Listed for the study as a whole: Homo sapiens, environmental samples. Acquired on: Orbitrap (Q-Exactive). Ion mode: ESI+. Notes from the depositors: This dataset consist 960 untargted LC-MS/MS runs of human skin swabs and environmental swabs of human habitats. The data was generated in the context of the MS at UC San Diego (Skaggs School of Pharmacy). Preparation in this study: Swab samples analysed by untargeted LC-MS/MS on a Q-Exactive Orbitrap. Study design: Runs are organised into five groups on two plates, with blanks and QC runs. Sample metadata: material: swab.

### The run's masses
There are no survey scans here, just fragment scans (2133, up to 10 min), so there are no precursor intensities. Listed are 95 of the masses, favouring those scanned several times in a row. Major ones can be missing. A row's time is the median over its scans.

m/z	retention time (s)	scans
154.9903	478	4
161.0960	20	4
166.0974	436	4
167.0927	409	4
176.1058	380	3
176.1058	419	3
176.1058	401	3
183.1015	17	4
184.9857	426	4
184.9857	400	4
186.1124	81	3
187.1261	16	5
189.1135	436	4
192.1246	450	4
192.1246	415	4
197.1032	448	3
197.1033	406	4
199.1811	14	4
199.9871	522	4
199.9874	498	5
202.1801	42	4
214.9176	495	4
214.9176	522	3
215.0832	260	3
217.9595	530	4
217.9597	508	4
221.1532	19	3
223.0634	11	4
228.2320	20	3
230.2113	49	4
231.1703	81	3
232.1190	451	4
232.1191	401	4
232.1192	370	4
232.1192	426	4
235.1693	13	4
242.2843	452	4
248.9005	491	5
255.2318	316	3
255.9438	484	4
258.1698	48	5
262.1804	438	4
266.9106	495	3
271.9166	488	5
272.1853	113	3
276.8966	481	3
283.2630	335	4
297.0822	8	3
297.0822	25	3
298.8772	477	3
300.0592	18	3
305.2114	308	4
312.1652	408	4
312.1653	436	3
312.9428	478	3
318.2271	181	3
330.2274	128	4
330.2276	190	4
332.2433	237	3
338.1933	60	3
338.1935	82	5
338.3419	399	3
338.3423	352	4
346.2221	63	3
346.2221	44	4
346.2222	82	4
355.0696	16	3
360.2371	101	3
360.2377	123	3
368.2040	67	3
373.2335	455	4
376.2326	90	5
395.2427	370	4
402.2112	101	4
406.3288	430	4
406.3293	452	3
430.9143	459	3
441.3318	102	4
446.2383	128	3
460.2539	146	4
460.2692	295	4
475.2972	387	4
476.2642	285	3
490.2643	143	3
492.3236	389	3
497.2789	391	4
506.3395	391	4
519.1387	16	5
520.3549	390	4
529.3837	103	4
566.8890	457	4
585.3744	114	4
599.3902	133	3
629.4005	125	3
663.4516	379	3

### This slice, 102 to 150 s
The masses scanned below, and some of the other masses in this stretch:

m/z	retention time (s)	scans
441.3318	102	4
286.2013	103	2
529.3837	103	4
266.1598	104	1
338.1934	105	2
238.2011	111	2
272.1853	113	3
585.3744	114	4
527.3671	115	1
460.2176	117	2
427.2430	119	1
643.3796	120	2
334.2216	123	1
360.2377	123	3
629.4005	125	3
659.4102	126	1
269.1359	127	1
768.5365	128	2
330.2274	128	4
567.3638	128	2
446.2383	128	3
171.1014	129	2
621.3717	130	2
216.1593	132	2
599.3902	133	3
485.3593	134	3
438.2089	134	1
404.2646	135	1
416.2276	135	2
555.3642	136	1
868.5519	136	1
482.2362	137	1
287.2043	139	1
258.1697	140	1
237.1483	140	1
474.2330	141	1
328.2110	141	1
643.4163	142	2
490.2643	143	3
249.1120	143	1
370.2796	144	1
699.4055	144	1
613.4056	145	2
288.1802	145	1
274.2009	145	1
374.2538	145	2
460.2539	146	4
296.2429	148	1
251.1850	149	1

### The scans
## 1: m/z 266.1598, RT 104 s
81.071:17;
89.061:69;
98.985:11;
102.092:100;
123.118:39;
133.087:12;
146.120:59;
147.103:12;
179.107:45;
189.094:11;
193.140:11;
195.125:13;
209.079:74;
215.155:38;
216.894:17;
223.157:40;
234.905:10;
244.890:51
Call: Ion formula probably C11H24NO6+.

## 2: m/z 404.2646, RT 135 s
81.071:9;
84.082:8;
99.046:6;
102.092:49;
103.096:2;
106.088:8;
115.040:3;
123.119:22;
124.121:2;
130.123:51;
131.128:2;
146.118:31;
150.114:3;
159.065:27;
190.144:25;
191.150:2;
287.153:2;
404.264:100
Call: Small ions: 102.092 C5H12NO+. Ranked ion formulas (unconfirmed): C20H38NO7+, score 0.51.

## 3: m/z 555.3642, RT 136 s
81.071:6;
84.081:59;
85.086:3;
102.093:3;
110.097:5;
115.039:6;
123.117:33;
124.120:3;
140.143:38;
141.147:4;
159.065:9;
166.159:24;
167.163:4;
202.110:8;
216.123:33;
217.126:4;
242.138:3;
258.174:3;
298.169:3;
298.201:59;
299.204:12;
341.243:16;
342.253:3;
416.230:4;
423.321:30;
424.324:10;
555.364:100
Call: C29H51N2O8+; most likely C29H50N2O8 as [M+H]+. No structure assigned.

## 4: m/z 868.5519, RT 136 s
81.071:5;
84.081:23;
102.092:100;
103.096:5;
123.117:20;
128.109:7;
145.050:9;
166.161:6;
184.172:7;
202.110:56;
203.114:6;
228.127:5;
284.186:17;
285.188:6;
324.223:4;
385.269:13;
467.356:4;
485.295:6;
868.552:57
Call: Small ions: 102.092 C5H12NO+, 84.081 C5H10N+.

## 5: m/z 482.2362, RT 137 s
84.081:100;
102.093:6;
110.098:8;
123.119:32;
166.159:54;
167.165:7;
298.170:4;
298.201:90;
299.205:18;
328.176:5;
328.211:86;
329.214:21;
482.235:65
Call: C22H37NNaO9+; most likely C22H37NO9 as [M+Na]+. No structure assigned. Another ion of the same compound would help confirm this.

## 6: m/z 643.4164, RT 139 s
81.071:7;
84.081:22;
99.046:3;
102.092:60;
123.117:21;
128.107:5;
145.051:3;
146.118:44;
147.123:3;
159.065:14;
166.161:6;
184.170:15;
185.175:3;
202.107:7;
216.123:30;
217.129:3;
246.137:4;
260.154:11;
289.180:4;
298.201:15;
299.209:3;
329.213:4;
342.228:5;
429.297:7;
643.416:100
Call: Ion formula probably C33H59N2O10+.

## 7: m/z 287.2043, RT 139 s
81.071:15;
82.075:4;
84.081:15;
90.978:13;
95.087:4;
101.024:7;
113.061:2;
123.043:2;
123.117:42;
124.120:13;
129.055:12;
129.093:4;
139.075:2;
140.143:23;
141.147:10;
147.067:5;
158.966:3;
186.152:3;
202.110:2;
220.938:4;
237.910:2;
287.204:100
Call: Ion formula probably C15H28NO4+. What was isolated is the M+1 isotope of that ion.

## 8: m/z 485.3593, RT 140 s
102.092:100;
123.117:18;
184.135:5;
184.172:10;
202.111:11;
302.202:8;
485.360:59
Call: Likely CC1(C)CC(OC(=O)CCC(=O)OC2CC(C)(C)N(CCO)C(C)(C)C2)CC(C)(C)N1CCO (C26H48N2O6, [M+H]+).
Structure candidates for C26H48N2O6 [M+H]+, most likely first: 71% CC1(C)CC(OC(=O)CCC(=O)OC2CC(C)(C)N(CCO)C(C)(C)C2)CC(C)(C)N1CCO; 4% CCON1C(C)(C)CC(OC(=O)CCC(=O)OC2CC(C)(C)N(OCC)C(C)(C)C2)CC1(C)C; 25% none of these

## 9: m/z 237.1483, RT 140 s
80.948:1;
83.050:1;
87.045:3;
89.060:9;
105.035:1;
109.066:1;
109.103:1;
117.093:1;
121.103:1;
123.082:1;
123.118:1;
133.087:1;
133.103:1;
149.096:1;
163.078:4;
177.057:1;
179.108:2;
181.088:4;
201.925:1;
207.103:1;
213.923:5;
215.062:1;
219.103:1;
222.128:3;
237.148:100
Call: Ion formula probably C14H21O3+.

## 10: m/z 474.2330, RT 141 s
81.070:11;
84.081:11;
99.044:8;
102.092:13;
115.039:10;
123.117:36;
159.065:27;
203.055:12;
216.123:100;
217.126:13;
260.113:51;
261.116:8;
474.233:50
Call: Ion formula probably C22H36NO10+.

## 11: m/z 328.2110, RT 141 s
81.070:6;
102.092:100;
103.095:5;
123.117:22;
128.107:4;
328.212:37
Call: Small ions: 102.092 C5H12NO+, 81.070 C6H9+. Ranked ion formulas (unconfirmed): C17H30NO5+, score 0.59.

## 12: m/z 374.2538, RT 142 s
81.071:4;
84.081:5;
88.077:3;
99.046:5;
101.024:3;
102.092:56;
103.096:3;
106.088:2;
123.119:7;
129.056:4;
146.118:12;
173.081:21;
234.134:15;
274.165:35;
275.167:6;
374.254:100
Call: C19H36NO6+; most likely C19H35NO6 as [M+H]+. No structure assigned.
Structure candidates for C19H35NO6 [M+H]+, most likely first: 9% CCOC(=O)CCC(=O)OCCOCCN1C(C)(C)CC(O)CC1(C)C (in silico); 4% CCOC(=O)CCC(=O)OC(C)C1C(O)CC(C)(C)N(CCO)C1(C)C; 87% none of these

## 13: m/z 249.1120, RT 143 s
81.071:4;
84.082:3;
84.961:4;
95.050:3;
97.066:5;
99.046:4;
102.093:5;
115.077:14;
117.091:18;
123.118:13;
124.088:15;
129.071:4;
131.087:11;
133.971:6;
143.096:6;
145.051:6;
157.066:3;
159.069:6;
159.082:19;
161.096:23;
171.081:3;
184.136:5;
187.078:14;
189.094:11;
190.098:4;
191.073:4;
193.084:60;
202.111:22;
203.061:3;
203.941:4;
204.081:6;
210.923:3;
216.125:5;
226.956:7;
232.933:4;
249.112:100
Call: Ion formula probably C14H17O4+. Much of the strong signal is not assigned to this ion.

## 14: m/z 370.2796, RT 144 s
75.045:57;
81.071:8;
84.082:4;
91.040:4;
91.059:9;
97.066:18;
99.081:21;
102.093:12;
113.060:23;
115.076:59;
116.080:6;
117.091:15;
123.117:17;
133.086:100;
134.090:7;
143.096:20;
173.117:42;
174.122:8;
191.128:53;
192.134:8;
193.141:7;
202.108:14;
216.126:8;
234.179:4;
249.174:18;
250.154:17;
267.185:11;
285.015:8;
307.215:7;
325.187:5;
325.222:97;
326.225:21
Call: Neutral losses: C2H7N to 325.222. C17H40NO7+; most likely C17H36O7 as [M+NH4]+. No structure assigned.

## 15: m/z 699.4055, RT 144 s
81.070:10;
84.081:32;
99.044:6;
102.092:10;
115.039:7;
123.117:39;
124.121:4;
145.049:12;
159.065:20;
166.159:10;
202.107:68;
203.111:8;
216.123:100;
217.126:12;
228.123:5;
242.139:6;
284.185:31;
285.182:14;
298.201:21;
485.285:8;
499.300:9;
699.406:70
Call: Small ions: 166.159 C11H20N+, 115.039 C5H7O3+, 102.092 C5H12NO+, 84.081 C5H10N+, 81.070 C6H9+.

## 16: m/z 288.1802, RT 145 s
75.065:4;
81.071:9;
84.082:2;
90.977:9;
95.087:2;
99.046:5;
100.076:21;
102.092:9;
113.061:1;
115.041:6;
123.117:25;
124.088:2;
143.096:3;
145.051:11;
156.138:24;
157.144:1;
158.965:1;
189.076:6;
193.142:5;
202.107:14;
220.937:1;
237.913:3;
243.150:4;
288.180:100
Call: Neutral losses: C5H8O4 to 156.138. C14H26NO5+; most likely C14H25NO5 as [M+H]+. No structure assigned. This scan alone may not settle the call.
Structure candidates for C14H25NO5 [M+H]+, most likely first: 7% COC(=O)CCC(=O)OC1CC(C)(C)N(O)C(C)(C)C1; 5% CC1(C)CC(OC(=O)CCCC(=O)O)CC(C)(C)N1O (in silico); 5% CC(CC(=O)O)C(=O)OC1CC(C)(C)N(O)C(C)(C)C1; 83% none of these

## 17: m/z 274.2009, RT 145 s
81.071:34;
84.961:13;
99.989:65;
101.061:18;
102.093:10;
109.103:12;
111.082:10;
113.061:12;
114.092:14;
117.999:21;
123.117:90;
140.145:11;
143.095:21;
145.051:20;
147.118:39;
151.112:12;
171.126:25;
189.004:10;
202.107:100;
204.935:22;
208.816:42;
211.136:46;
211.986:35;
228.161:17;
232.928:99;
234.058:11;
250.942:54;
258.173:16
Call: Neutral losses: C2H6O to 228.161. Ion formula C14H28NO4+; adduct and structure open. This scan alone may not settle the call.

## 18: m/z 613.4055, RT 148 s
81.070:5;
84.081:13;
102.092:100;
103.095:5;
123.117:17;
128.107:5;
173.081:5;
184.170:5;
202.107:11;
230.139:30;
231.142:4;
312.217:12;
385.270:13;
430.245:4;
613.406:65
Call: C32H57N2O9+; most likely C32H56N2O9 as [M+H]+. No structure assigned.
Structure candidates for C32H56N2O9 [M+H]+, most likely first: 16% CCOC(=O)CCC(=O)OCCN1C(C)(C)CC(OC(=O)CCC(=O)OC2CC(C)(C)N(CCO)C(C)(C)C2)CC1(C)C (in silico); 84% none of these

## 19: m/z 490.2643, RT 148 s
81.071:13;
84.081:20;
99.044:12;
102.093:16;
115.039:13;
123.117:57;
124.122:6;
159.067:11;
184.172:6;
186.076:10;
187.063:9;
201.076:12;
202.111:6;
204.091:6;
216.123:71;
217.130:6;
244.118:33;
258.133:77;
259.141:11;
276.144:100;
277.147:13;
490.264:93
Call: Ion formula probably C23H40NO10+. This scan alone may not settle the call.

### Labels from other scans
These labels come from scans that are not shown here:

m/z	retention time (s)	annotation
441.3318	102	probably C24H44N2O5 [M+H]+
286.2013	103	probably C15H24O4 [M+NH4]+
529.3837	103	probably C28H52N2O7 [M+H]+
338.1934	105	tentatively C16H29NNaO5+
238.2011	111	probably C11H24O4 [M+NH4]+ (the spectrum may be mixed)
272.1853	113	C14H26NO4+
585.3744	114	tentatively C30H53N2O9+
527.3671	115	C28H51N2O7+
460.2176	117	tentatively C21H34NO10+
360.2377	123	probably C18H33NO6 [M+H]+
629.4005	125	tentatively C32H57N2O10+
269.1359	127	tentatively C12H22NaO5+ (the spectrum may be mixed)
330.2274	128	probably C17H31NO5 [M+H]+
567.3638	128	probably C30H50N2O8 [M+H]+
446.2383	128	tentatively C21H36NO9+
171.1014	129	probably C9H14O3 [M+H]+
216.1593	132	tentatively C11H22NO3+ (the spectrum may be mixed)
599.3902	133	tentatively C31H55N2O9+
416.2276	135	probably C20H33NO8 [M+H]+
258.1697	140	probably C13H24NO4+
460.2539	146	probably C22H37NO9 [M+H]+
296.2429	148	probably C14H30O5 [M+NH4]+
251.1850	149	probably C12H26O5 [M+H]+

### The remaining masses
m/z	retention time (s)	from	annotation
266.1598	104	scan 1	tentatively C11H24NO6+
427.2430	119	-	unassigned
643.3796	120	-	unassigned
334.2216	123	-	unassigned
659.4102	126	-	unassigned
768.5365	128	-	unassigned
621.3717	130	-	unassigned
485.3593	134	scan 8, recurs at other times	likely CC1(C)CC(OC(=O)CCC(=O)OC2CC(C)(C)N(CCO)C(C)(C)C2)CC(C)(C)N1CCO, C26H48N2O6 [M+H]+, usually a lab contaminant (perhaps background, or a peak's tail)
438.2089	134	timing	probably [M+Na]+ of the molecule that gives 416.2276 (C20H33NO8)
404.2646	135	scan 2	unassigned
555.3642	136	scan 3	probably C29H50N2O8 [M+H]+
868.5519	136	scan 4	unassigned
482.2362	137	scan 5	probably C22H37NO9 [M+Na]+
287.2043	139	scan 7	perhaps an isotope peak of C15H28NO4+
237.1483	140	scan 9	tentatively C14H21O3+
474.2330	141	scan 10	tentatively C22H36NO10+
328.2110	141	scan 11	unassigned
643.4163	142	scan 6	tentatively C33H59N2O10+
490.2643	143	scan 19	tentatively C23H40NO10+
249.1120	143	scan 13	tentatively C14H17O4+ (the spectrum may be mixed)
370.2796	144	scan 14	probably C17H36O7 [M+NH4]+
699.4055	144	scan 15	unassigned
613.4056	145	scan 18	probably C32H56N2O9 [M+H]+
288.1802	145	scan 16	probably C14H25NO5 [M+H]+
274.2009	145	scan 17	probably C14H28NO4+
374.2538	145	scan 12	probably C19H35NO6 [M+H]+

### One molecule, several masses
- At 135 s, 2 masses probably come from one molecule, C20H33NO8: 416.2276 [M+H]+ and 438.2089 [M+Na]+.